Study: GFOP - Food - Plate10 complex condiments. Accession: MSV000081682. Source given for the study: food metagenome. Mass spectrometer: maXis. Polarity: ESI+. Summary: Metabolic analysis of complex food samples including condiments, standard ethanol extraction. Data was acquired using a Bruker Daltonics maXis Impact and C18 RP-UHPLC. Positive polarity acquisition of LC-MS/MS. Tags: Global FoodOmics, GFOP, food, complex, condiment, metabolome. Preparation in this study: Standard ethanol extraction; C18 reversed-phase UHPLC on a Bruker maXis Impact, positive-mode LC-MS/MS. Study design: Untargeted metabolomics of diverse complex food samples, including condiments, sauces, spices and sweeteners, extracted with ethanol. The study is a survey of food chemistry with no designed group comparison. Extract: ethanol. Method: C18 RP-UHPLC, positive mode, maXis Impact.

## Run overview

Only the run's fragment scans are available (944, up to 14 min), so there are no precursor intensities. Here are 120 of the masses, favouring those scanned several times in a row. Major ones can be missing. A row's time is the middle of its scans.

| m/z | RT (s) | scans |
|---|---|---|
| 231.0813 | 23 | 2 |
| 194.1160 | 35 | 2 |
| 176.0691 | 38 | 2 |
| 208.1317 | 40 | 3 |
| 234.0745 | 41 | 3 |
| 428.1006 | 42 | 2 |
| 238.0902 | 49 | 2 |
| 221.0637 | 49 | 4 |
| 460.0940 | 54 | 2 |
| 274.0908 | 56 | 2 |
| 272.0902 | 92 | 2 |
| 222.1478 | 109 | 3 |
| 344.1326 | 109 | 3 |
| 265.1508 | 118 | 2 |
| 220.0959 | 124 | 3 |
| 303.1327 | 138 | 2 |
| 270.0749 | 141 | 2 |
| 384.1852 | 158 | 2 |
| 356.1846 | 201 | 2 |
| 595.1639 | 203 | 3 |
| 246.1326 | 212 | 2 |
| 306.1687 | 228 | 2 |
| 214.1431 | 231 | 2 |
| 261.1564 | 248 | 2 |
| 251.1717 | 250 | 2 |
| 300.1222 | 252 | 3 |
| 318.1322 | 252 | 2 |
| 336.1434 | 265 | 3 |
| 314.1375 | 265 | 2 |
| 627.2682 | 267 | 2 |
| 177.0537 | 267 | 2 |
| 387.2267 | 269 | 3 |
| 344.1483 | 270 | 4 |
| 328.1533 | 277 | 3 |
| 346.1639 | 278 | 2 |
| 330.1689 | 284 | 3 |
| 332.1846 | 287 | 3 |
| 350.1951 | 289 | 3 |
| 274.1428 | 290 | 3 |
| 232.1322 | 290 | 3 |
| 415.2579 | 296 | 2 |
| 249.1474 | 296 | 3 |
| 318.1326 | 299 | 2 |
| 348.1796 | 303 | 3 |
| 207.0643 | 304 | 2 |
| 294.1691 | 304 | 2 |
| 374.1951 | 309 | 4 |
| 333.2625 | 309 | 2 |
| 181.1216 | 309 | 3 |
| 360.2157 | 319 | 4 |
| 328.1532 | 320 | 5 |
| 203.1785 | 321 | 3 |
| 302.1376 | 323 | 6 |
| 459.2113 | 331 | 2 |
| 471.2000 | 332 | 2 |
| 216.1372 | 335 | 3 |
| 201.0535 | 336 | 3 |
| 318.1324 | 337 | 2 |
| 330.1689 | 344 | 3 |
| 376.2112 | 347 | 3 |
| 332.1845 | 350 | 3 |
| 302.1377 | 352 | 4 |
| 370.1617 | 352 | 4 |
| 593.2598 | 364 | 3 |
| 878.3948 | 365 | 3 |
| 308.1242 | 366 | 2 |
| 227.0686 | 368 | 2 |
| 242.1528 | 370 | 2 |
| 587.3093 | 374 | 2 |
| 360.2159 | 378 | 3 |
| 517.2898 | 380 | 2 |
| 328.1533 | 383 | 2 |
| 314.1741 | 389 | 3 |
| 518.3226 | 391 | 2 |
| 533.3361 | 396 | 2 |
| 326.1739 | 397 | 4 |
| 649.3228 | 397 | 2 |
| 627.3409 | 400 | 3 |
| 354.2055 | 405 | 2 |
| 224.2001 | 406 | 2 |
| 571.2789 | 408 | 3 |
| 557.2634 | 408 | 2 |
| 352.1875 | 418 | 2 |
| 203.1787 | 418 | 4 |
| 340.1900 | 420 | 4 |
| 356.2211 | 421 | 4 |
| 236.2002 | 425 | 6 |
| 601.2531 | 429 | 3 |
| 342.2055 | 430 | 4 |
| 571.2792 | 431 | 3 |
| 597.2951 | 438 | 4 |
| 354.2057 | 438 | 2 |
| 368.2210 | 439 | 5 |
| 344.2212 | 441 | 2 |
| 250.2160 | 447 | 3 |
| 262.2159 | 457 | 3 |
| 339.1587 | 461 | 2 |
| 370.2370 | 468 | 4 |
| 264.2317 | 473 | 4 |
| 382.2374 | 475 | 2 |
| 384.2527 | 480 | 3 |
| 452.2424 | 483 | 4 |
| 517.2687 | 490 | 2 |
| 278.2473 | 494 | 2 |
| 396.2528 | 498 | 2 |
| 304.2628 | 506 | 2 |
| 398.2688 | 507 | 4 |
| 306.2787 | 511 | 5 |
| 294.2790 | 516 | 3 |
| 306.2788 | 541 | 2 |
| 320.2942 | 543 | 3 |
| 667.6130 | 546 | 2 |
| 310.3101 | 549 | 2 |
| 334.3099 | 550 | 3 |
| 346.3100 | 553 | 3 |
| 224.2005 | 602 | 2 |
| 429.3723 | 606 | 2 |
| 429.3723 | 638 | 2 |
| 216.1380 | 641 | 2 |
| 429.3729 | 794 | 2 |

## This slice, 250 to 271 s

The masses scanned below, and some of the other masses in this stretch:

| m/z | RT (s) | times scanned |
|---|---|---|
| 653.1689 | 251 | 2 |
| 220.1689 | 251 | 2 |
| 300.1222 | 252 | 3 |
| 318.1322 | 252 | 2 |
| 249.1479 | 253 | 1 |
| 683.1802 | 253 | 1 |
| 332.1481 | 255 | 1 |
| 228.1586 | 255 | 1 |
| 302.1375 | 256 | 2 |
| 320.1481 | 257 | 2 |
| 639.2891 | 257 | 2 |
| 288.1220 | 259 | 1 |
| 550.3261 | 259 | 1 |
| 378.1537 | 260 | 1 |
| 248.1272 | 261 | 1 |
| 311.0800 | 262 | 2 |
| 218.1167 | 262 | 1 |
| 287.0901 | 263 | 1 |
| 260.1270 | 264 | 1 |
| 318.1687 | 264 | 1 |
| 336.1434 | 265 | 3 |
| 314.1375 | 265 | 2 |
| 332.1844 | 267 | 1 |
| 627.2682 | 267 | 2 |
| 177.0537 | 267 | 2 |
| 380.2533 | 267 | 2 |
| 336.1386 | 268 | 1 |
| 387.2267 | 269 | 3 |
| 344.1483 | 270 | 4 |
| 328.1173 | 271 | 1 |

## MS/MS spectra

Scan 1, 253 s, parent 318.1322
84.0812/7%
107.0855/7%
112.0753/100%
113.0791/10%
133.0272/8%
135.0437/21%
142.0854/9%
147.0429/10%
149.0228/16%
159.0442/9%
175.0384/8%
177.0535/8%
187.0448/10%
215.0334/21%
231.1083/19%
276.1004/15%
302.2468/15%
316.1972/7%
Ion C17H20NO5+, likely [M+H]+ of C17H19NO5; structure open.
Possible structures for C17H19NO5 [M+H]+ (probability):
- Piperodione, O=C(CCC(=O)c1ccc2c(c1)OCO2)C(=O)N1CCCCC1 0.17
- O=C(C1OC1C1OC1c1ccc2c(c1)OCO2)N1CCCCC1 (in silico) 0.10
- O=C(C(=O)N1CCCCC1)C(O)C=Cc1ccc2c(c1)OCO2 (in silico) 0.04
- not listed 0.69
Peak formulas, by exact mass:
- m/z 84.0812 C5H10N+
- m/z 107.0855 C8H11+
- m/z 112.0753 C6H10NO+
- m/z 133.0272 C8H5O2+
- m/z 142.0854 C7H12NO2+
- m/z 147.0429 C9H7O2+
- m/z 149.0228 C8H5O3+
- m/z 159.0442 C10H7O2+
- m/z 175.0384 C10H7O3+
- m/z 177.0535 C10H9O3+
- m/z 215.0334 C12H7O4+

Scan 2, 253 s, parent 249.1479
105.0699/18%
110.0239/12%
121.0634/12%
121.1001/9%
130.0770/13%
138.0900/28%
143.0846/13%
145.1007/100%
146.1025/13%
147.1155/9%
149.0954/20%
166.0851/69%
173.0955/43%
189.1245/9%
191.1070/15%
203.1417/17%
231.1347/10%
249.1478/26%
The ion is C15H21O3+.
Peak formulas, by exact mass:
- m/z 105.0699 C8H9+
- m/z 121.0634 C8H9O+
- m/z 121.1001 C9H13+
- m/z 130.0770 C10H10+•
- m/z 143.0846 C11H11+
- m/z 145.1007 C11H13+
- m/z 147.1155 C11H15+
- m/z 149.0954 C10H13O+
- m/z 173.0955 C12H13O+ (loss of C3H8O2)
- m/z 203.1417 C14H19O+ (loss of CH2O2)
- m/z 249.1478 precursor

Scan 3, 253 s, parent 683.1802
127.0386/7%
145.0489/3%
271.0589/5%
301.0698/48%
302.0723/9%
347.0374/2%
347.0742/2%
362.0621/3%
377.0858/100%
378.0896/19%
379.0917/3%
Ion C30H35O18+, likely [M+H]+ of C30H34O18; structure open.
Peak formulas, by exact mass:
- m/z 127.0386 C6H7O3+
- m/z 271.0589 C15H11O5+
- m/z 301.0698 C16H13O6+
- m/z 377.0858 C18H17O9+

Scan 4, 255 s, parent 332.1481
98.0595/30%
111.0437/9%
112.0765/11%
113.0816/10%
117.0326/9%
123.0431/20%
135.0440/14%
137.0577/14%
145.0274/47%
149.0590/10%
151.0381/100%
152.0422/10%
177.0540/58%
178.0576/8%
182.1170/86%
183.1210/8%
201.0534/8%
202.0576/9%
Ion C18H22NO5+, likely [M+H]+ of C18H21NO5; structure open.
Peak formulas, by exact mass:
- m/z 98.0595 C5H8NO+
- m/z 111.0437 C6H7O2+
- m/z 117.0326 C8H5O+
- m/z 123.0431 C7H7O2+
- m/z 145.0274 C9H5O2+
- m/z 149.0590 C9H9O2+
- m/z 151.0381 C8H7O3+
- m/z 177.0540 C10H9O3+
- m/z 182.1170 C10H16NO2+
- m/z 201.0534 C12H9O3+

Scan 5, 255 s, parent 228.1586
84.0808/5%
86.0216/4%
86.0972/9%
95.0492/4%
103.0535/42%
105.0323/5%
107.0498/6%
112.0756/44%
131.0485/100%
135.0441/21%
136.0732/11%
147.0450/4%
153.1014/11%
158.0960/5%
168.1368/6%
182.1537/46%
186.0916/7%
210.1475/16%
Ion C12H22NO3+, likely [M+H]+ of C12H21NO3; structure open.
Peak formulas, by exact mass:
- m/z 84.0808 C5H10N+
- m/z 95.0492 C6H7O+
- m/z 103.0535 C8H7+
- m/z 105.0323 C7H5O+
- m/z 112.0756 C6H10NO+
- m/z 158.0960 C11H12N+
- m/z 168.1368 C10H18NO+ (loss of C2H4O2)
- m/z 182.1537 C11H20NO+ (loss of CH2O2)
- m/z 210.1475 C12H20NO2+ (loss of H2O)

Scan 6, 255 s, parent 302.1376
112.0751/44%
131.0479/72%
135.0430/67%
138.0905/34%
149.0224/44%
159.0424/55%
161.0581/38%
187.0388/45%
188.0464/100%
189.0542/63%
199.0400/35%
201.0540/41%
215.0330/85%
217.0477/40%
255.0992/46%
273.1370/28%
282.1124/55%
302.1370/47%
The ion is C17H20NO4+.
Peak formulas, by exact mass:
- m/z 112.0751 C6H10NO+
- m/z 131.0479 C9H7O+
- m/z 138.0905 C8H12NO+
- m/z 149.0224 C8H5O3+
- m/z 159.0424 C10H7O2+
- m/z 161.0581 C10H9O2+
- m/z 187.0388 C11H7O3+
- m/z 188.0464 C11H8O3+•
- m/z 189.0542 C11H9O3+
- m/z 201.0540 C12H9O3+
- m/z 215.0330 C12H7O4+ (loss of C5H13N)
- m/z 217.0477 C12H9O4+ (loss of C5H11N)
- m/z 255.0992 C16H15O3+ (loss of CH5NO)

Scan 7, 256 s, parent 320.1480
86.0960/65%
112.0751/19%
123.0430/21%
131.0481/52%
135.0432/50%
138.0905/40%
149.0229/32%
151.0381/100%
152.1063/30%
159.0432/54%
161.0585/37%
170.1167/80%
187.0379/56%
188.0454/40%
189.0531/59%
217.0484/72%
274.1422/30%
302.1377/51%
The ion is C17H22NO5+.
Peak formulas, by exact mass:
- m/z 86.0960 C5H12N+
- m/z 112.0751 C6H10NO+
- m/z 123.0430 C7H7O2+
- m/z 131.0481 C9H7O+
- m/z 138.0905 C8H12NO+
- m/z 149.0229 C8H5O3+
- m/z 151.0381 C8H7O3+
- m/z 152.1063 C9H14NO+
- m/z 159.0432 C10H7O2+
- m/z 161.0585 C10H9O2+
- m/z 170.1167 C9H16NO2+
- m/z 187.0379 C11H7O3+
- m/z 188.0454 C11H8O3+•
- m/z 189.0531 C11H9O3+
- m/z 217.0484 C12H9O4+
- m/z 274.1422 C16H20NO3+ (loss of CH2O2)
- m/z 302.1377 C17H20NO4+ (loss of H2O)

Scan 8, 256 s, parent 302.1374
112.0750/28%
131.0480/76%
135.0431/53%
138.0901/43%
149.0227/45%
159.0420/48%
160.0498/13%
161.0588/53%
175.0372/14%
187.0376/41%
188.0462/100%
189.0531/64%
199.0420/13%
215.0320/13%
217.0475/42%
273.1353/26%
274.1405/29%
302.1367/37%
The ion is C17H20NO4+.
Peak formulas, by exact mass:
- m/z 112.0750 C6H10NO+
- m/z 131.0480 C9H7O+
- m/z 138.0901 C8H12NO+
- m/z 149.0227 C8H5O3+
- m/z 161.0588 C10H9O2+
- m/z 175.0372 C10H7O3+
- m/z 187.0376 C11H7O3+
- m/z 188.0462 C11H8O3+•
- m/z 189.0531 C11H9O3+
- m/z 215.0320 C12H7O4+ (loss of C5H13N)
- m/z 217.0475 C12H9O4+ (loss of C5H11N)
- m/z 273.1353 C16H19NO3+•
- m/z 302.1367 precursor

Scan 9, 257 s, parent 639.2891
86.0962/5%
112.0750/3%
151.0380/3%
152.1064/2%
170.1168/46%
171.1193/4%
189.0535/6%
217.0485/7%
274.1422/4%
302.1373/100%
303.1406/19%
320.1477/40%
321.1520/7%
The ion is C34H43N2O10+. Another ion of the same compound would help confirm this.
Peak formulas, by exact mass:
- m/z 86.0962 C5H12N+
- m/z 170.1168 C9H16NO2+
- m/z 189.0535 C11H9O3+
- m/z 217.0485 C12H9O4+
- m/z 274.1422 C16H20NO3+
- m/z 302.1373 C17H20NO4+
- m/z 320.1477 C17H22NO5+

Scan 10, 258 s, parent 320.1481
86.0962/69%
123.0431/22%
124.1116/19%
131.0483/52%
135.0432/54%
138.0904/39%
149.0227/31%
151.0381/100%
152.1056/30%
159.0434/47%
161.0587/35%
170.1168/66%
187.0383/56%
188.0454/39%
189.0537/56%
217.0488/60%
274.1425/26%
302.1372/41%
The ion is C17H22NO5+.
Peak formulas, by exact mass:
- m/z 86.0962 C5H12N+
- m/z 123.0431 C7H7O2+
- m/z 124.1116 C8H14N+
- m/z 131.0483 C9H7O+
- m/z 138.0904 C8H12NO+
- m/z 149.0227 C8H5O3+
- m/z 151.0381 C8H7O3+
- m/z 152.1056 C9H14NO+
- m/z 159.0434 C10H7O2+
- m/z 161.0587 C10H9O2+
- m/z 170.1168 C9H16NO2+
- m/z 187.0383 C11H7O3+
- m/z 188.0454 C11H8O3+•
- m/z 189.0537 C11H9O3+
- m/z 217.0488 C12H9O4+
- m/z 274.1425 C16H20NO3+ (loss of CH2O2)
- m/z 302.1372 C17H20NO4+ (loss of H2O)

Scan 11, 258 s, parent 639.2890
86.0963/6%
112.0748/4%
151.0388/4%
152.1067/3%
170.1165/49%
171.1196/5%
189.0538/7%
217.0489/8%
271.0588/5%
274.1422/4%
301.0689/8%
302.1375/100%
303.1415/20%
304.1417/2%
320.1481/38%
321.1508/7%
Best ion formula, uncertain: C34H43N2O10+. Another ion of the same compound would help confirm this.
Peak formulas, by exact mass:
- m/z 86.0963 C5H12N+
- m/z 170.1165 C9H16NO2+
- m/z 189.0538 C11H9O3+
- m/z 217.0489 C12H9O4+
- m/z 271.0588 C15H11O5+
- m/z 301.0689 C16H13O6+
- m/z 302.1375 C17H20NO4+
- m/z 320.1481 C17H22NO5+

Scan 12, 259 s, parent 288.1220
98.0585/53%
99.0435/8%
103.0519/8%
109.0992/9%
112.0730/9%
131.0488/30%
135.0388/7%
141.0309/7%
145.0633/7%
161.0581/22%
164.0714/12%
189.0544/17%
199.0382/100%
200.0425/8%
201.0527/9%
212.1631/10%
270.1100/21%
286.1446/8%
Ion C16H18NO4+, likely [M+H]+ of C16H17NO4; structure open.
Peak formulas, by exact mass:
- m/z 99.0435 C5H7O2+
- m/z 131.0488 C9H7O+
- m/z 145.0633 C10H9O+
- m/z 161.0581 C10H9O2+
- m/z 189.0544 C11H9O3+ (loss of C5H9NO)
- m/z 199.0382 C12H7O3+ (loss of C4H11NO)
- m/z 201.0527 C12H9O3+ (loss of C4H9NO)
- m/z 270.1100 C16H16NO3+ (loss of H2O)

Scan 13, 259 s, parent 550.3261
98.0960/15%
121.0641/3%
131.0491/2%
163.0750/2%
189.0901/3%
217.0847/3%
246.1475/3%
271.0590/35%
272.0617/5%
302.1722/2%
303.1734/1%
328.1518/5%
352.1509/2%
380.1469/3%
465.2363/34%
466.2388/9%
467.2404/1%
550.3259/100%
Small ions: 98.0960 C6H12N+. Candidate ion formulas, none certain: C32H44N3O5+, score 0.20. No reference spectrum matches.

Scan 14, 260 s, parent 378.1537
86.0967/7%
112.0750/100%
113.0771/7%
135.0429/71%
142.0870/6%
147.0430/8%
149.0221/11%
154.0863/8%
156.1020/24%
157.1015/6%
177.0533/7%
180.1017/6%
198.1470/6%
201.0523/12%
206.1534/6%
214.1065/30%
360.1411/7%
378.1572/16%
Ion C19H24NO7+, likely [M+H]+ of C19H23NO7; structure open.
Peak formulas, by exact mass:
- m/z 86.0967 C5H12N+
- m/z 112.0750 C6H10NO+
- m/z 147.0430 C9H7O2+
- m/z 149.0221 C8H5O3+
- m/z 154.0863 C8H12NO2+
- m/z 156.1020 C8H14NO2+
- m/z 177.0533 C10H9O3+
- m/z 180.1017 C10H14NO2+
- m/z 198.1470 C11H20NO2+
- m/z 206.1534 C13H20NO+
- m/z 214.1065 C10H16NO4+
- m/z 360.1411 C19H22NO6+ (loss of H2O)
- m/z 378.1572 precursor

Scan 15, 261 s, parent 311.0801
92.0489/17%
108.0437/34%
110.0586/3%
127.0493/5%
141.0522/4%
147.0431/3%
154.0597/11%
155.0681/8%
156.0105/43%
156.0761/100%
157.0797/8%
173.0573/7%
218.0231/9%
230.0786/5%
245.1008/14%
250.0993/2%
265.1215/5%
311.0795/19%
Likely Sulfadimethoxine, COc1cc(NS(=O)(=O)c2ccc(N)cc2)nc(OC)n1 (C12H14N4O4S, [M+H]+). Likely class: Benzene and substituted derivatives.
Possible structures for C12H14N4O4S [M+H]+ (probability):
- Sulfadimethoxine, COc1cc(NS(=O)(=O)c2ccc(N)cc2)nc(OC)n1 0.78
- sulphamoprine, COc1cc(OC)nc(NS(=O)(=O)c2ccc(N)cc2)n1 0.09
- Sulfadoxine, COc1ncnc(NS(=O)(=O)c2ccc(N)cc2)c1OC 0.05
- not listed 0.08
Peak formulas, by exact mass:
- m/z 92.0489 C6H6N+ (piece *c1ccc(N)cc1)
- m/z 108.0437 C6H6NO+
- m/z 127.0493 C5H7N2O2+
- m/z 154.0597 C6H8N3O2+ (piece *Nc1cc(OC)nc(OC)n1)
- m/z 156.0105 C6H6NO2S+ (piece *S(=O)(=O)c1ccc(N)cc1)
- m/z 156.0761 C6H10N3O2+ (piece *Nc1cc(OC)nc(OC)n1)
- m/z 218.0231 C6H8N3O4S+ (piece *S(=O)(=O)Nc1cc(OC)nc(OC)n1)
- m/z 245.1008 C12H13N4O2+ (loss of H2O2S)
- m/z 311.0795 precursor

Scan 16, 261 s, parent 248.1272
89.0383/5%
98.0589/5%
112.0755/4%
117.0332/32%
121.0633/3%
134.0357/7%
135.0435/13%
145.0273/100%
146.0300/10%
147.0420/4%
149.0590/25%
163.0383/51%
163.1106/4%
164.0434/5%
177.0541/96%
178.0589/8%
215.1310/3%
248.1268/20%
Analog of Ferulamide (COc1cc(C=CC(N)=O)ccc1O); mass difference +54.0470, +C4H6. Formula C14H17NO3, [M+H]+. The scaffold is a hypothesis.
Peak formulas, by exact mass:
- m/z 89.0383 C7H5+
- m/z 98.0589 C5H8NO+
- m/z 117.0332 C8H5O+
- m/z 145.0273 C9H5O2+
- m/z 149.0590 C9H9O2+ (loss of C5H9NO)
- m/z 163.0383 C9H7O3+ (loss of C5H11N)
- m/z 177.0541 C10H9O3+ (loss of C4H9N)
- m/z 248.1268 precursor

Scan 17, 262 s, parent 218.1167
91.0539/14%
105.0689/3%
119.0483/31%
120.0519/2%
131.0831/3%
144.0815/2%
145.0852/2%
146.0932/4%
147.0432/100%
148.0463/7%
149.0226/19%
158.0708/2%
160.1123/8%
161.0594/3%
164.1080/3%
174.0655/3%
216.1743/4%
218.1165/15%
Best ion formula, uncertain: C13H16NO2+. This spectrum alone may not be enough to confirm it.
Peak formulas, by exact mass:
- m/z 91.0539 C7H7+
- m/z 119.0483 C8H7O+ (loss of C5H9NO)
- m/z 147.0432 C9H7O2+ (loss of C4H9N)
- m/z 160.1123 C11H14N+ (loss of C2H2O2)
- m/z 218.1165 precursor

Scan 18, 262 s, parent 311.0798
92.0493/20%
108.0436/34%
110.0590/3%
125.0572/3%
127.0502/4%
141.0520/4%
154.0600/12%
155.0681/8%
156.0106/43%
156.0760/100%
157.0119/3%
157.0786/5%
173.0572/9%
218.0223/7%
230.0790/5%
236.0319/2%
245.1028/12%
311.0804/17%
Likely Sulfadimethoxine, COc1cc(NS(=O)(=O)c2ccc(N)cc2)nc(OC)n1 (C12H14N4O4S, [M+H]+). Likely class: Benzene and substituted derivatives.
Possible structures for C12H14N4O4S [M+H]+ (probability):
- Sulfadimethoxine, COc1cc(NS(=O)(=O)c2ccc(N)cc2)nc(OC)n1 0.79
- sulphamoprine, COc1cc(OC)nc(NS(=O)(=O)c2ccc(N)cc2)n1 0.09
- Sulfadoxine, COc1ncnc(NS(=O)(=O)c2ccc(N)cc2)c1OC 0.05
- not listed 0.07
Peak formulas, by exact mass:
- m/z 92.0493 C6H6N+ (piece *c1ccc(N)cc1)
- m/z 108.0436 C6H6NO+
- m/z 154.0600 C6H8N3O2+ (piece *Nc1cc(OC)nc(OC)n1)
- m/z 156.0106 C6H6NO2S+ (piece *S(=O)(=O)c1ccc(N)cc1)
- m/z 156.0760 C6H10N3O2+ (piece *Nc1cc(OC)nc(OC)n1)
- m/z 218.0223 C6H8N3O4S+ (piece *S(=O)(=O)Nc1cc(OC)nc(OC)n1)
- m/z 245.1028 C12H13N4O2+ (loss of H2O2S)
- m/z 311.0804 precursor

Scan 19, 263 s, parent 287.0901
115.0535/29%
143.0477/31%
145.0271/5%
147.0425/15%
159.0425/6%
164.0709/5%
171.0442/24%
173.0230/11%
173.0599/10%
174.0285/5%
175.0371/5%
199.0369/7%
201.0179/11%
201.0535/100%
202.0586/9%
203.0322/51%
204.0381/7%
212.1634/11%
Best ion formula, uncertain: C16H15O5+.
Possible structures for C16H14O5 [M+H]+ (probability):
- Heraclenin, CC1(C)OC1COc1c2occc2cc2ccc(=O)oc12 0.07
- HY-N3480, C=C(C)C(O)COc1c2occc2cc2ccc(=O)oc12 0.06
- 9-methoxy-4-(prop-2-enoxymethyl)furo[3,2-g]chromen-7-one, C=CCOCc1c2ccoc2c(OC)c2oc(=O)ccc12 0.04
- not listed 0.83
Peak formulas, by exact mass:
- m/z 115.0535 C9H7+
- m/z 143.0477 C10H7O+
- m/z 145.0271 C9H5O2+
- m/z 147.0425 C9H7O2+
- m/z 159.0425 C10H7O2+
- m/z 171.0442 C11H7O2+
- m/z 173.0599 C11H9O2+
- m/z 201.0535 C12H9O3+ (loss of C4H6O2)
- m/z 203.0322 C11H7O4+ (loss of C5H8O)

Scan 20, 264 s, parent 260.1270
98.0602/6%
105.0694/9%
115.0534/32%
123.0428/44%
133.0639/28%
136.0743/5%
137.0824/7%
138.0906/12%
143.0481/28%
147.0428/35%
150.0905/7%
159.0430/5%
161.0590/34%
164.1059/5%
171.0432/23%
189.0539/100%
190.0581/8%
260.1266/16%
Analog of Piperyline (O=C(C=CC=Cc1ccc2c(c1)OCO2)N1CCCC1); mass difference -12.0000, -C. Formula C15H17NO3, [M+H]+. The link is tentative.
Peak formulas, by exact mass:
- m/z 98.0602 C5H8NO+
- m/z 105.0694 C8H9+
- m/z 115.0534 C9H7+
- m/z 123.0428 C7H7O2+
- m/z 133.0639 C9H9O+
- m/z 136.0743 C8H10NO+
- m/z 143.0481 C10H7O+
- m/z 147.0428 C9H7O2+
- m/z 159.0430 C10H7O2+
- m/z 161.0590 C10H9O2+ (loss of C5H9NO)
- m/z 171.0432 C11H7O2+ (loss of C4H11NO)
- m/z 189.0539 C11H9O3+ (loss of C4H9N)
- m/z 260.1266 precursor

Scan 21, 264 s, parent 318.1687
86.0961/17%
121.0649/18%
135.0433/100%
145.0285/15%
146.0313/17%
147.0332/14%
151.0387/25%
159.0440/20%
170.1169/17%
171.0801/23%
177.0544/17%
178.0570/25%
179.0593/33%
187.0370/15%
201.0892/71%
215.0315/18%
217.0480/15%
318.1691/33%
The ion is C18H24NO4+.
Peak formulas, by exact mass:
- m/z 86.0961 C5H12N+
- m/z 121.0649 C8H9O+
- m/z 145.0285 C9H5O2+
- m/z 151.0387 C8H7O3+
- m/z 159.0440 C10H7O2+
- m/z 170.1169 C9H16NO2+
- m/z 171.0801 C12H11O+
- m/z 177.0544 C10H9O3+
- m/z 201.0892 C13H13O2+
- m/z 217.0480 C12H9O4+
- m/z 318.1691 precursor

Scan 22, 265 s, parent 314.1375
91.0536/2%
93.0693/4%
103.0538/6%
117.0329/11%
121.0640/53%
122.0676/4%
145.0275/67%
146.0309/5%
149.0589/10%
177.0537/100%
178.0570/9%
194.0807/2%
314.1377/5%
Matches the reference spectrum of feruloyltyramine. Formula C18H19NO4, ion [M+H]+, structure COc1cc(C=CC(=O)NCCc2ccc(O)cc2)ccc1O.
Peak formulas, by exact mass:
- m/z 91.0536 C7H7+ benzyl/tropylium
- m/z 93.0693 C7H9+
- m/z 103.0538 C8H7+
- m/z 117.0329 C8H5O+
- m/z 121.0640 C8H9O+ (piece *CCc1ccc(O)cc1)
- m/z 145.0275 C9H5O2+
- m/z 149.0589 C9H9O2+ (piece *C=Cc1ccc(O)c(OC)c1)
- m/z 177.0537 C10H9O3+ feruloyl acylium
- m/z 194.0807 C10H12NO3+ (piece *NC(=O)C=Cc1ccc(O)c(OC)c1)
- m/z 314.1377 precursor

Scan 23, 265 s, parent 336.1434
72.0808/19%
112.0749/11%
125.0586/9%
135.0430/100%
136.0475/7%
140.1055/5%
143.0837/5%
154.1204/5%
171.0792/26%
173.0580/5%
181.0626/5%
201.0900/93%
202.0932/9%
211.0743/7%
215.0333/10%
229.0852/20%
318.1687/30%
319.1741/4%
Ion C17H22NO6+, likely [M+H]+ of C17H21NO6; structure open. This scan alone may not settle the call.
Peak formulas, by exact mass:
- m/z 72.0808 C4H10N+
- m/z 112.0749 C6H10NO+
- m/z 125.0586 C7H9O2+
- m/z 140.1055 C8H14NO+
- m/z 171.0792 C12H11O+
- m/z 173.0580 C11H9O2+
- m/z 201.0900 C13H13O2+
- m/z 211.0743 C14H11O2+
- m/z 229.0852 C14H13O3+

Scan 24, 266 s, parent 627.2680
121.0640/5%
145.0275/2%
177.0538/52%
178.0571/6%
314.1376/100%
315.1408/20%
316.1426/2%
Comes out with scan 22, and together they fit one molecule, C18H19NO4, as [M+H]+ there and [2M+H]+ here. The ion is then C36H39N2O8+.
Peak formulas, by exact mass:
- m/z 121.0640 C8H9O+
- m/z 177.0538 C10H9O3+
- m/z 314.1376 C18H20NO4+

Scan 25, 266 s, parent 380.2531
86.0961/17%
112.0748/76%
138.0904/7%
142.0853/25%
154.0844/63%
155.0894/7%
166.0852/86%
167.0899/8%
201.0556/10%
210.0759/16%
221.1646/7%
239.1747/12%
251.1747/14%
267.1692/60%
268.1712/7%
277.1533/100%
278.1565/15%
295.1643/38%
Best ion formula, uncertain: C20H34N3O4+.
Peak formulas, by exact mass:
- m/z 86.0961 C5H12N+
- m/z 112.0748 C6H10NO+
- m/z 138.0904 C8H12NO+
- m/z 142.0853 C7H12NO2+
- m/z 166.0852 C9H12NO2+
- m/z 210.0759 C10H12NO4+
- m/z 221.1646 C13H21N2O+
- m/z 239.1747 C13H23N2O2+
- m/z 251.1747 C14H23N2O2+
- m/z 267.1692 C14H23N2O3+
- m/z 277.1533 C15H21N2O3+
- m/z 295.1643 C15H23N2O4+ (loss of C5H11N)

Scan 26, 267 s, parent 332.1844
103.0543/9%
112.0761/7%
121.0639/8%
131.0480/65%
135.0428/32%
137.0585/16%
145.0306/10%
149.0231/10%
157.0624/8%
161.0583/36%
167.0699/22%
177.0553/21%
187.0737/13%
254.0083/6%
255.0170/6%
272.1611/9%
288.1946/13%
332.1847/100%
The ion is C19H26NO4+.
Peak formulas, by exact mass:
- m/z 103.0543 C8H7+
- m/z 112.0761 C6H10NO+
- m/z 121.0639 C8H9O+
- m/z 131.0480 C9H7O+
- m/z 137.0585 C8H9O2+
- m/z 149.0231 C8H5O3+
- m/z 161.0583 C10H9O2+
- m/z 167.0699 C9H11O3+
- m/z 187.0737 C12H11O2+
- m/z 288.1946 C18H26NO2+ (loss of CO2)
- m/z 332.1847 precursor

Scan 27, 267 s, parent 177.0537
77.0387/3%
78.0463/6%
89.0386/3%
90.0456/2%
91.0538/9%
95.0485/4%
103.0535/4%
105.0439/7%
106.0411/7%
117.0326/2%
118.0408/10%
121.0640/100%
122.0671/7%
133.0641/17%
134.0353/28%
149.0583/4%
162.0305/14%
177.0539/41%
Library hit: herniarin; C10H8O3; [M+H]+; COc1ccc2ccc(=O)oc2c1.
Peak formulas, by exact mass:
- m/z 77.0387 C6H5+ phenyl
- m/z 89.0386 C7H5+ (loss of C3H4O3)
- m/z 91.0538 C7H7+ (loss of C3H2O3)
- m/z 95.0485 C6H7O+ (loss of C4H2O2)
- m/z 103.0535 C8H7+ (loss of C2H2O3)
- m/z 121.0640 C8H9O+ (loss of C2O2)
- m/z 133.0641 C9H9O+ (loss of CO2)
- m/z 134.0353 C8H6O2+•
- m/z 149.0583 C9H9O2+ (loss of CO)
- m/z 162.0305 C9H6O3+•
- m/z 177.0539 precursor

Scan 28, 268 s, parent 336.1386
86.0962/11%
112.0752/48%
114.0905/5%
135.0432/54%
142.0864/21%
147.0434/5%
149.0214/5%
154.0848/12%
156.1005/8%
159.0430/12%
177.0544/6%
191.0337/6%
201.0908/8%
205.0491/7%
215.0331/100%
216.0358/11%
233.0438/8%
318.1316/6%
Small ions: 142.0864 C7H12NO2+, 112.0752 C6H10NO+, 86.0962 C5H12N+. No formula scored well. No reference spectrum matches.

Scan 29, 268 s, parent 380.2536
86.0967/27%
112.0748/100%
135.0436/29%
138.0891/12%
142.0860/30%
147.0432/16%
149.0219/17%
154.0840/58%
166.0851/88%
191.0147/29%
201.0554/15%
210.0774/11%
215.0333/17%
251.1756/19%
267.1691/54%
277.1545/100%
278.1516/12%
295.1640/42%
Best ion formula, uncertain: C20H34N3O4+.
Peak formulas, by exact mass:
- m/z 86.0967 C5H12N+
- m/z 112.0748 C6H10NO+
- m/z 142.0860 C7H12NO2+
- m/z 147.0432 C9H7O2+
- m/z 149.0219 C8H5O3+
- m/z 166.0851 C9H12NO2+
- m/z 251.1756 C14H23N2O2+
- m/z 267.1691 C14H23N2O3+
- m/z 277.1545 C15H21N2O3+
- m/z 295.1640 C15H23N2O4+ (loss of C5H11N)

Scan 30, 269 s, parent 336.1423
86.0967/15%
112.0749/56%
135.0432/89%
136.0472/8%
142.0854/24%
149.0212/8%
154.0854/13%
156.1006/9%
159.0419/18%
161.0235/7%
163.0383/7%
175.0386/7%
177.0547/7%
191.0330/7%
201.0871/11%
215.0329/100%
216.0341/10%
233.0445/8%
Ion C17H22NO6+, likely [M+H]+ of C17H21NO6; structure open.
Peak formulas, by exact mass:
- m/z 86.0967 C5H12N+
- m/z 112.0749 C6H10NO+
- m/z 142.0854 C7H12NO2+
- m/z 154.0854 C8H12NO2+
- m/z 156.1006 C8H14NO2+
- m/z 161.0235 C9H5O3+
- m/z 163.0383 C9H7O3+
- m/z 175.0386 C10H7O3+
- m/z 177.0547 C10H9O3+
- m/z 191.0330 C10H7O4+
- m/z 233.0445 C12H9O5+

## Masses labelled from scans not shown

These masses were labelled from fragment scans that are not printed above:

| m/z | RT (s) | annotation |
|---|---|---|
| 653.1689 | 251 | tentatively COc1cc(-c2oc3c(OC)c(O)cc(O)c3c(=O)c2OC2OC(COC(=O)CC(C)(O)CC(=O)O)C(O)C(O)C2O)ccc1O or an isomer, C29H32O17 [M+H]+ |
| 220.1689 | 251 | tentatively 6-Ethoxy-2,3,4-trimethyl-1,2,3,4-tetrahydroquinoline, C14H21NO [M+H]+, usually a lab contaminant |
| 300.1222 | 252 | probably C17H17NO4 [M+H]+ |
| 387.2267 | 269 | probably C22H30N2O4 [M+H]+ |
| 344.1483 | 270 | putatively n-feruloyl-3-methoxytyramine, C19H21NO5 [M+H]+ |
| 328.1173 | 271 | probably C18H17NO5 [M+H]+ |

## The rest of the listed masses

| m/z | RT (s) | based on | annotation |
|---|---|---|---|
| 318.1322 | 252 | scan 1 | probably C17H19NO5 [M+H]+ |
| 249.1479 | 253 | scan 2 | C15H21O3+ |
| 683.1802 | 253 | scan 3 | probably C30H34O18 [M+H]+ |
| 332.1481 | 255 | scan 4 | probably C18H21NO5 [M+H]+ |
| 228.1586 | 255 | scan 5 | probably C12H21NO3 [M+H]+ |
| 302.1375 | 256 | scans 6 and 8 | C17H20NO4+ |
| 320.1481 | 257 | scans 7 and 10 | C17H22NO5+ |
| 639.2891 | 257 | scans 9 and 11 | probably C34H43N2O10+ |
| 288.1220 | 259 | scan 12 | probably C16H17NO4 [M+H]+ |
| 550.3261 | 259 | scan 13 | unassigned |
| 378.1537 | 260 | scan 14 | probably C19H23NO7 [M+H]+ |
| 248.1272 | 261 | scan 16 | probably C14H17NO3 [M+H]+ |
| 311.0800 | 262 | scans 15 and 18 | likely Sulfadimethoxine, C12H14N4O4S [M+H]+, often an added standard |
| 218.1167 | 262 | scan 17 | tentatively C13H16NO2+ |
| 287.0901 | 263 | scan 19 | tentatively C16H15O5+ |
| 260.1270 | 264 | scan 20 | probably C15H17NO3 [M+H]+ |
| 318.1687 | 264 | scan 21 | C18H24NO4+ |
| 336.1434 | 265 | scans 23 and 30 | probably C17H21NO6 [M+H]+ |
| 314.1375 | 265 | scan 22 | putatively feruloyltyramine, C18H19NO4 [M+H]+ |
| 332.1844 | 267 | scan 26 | C19H26NO4+ |
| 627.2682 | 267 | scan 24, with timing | probably [2M+H]+ of the molecule that gives 314.1375 (putatively feruloyltyramine) |
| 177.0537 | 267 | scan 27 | putatively herniarin, C10H8O3 [M+H]+ |
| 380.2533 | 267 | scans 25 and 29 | tentatively C20H34N3O4+ |
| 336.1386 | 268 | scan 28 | unassigned |

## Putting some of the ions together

- At 265 s, 2 masses probably come from one molecule, putatively feruloyltyramine (C18H19NO4): 314.1375 [M+H]+ and 627.2682 [2M+H]+.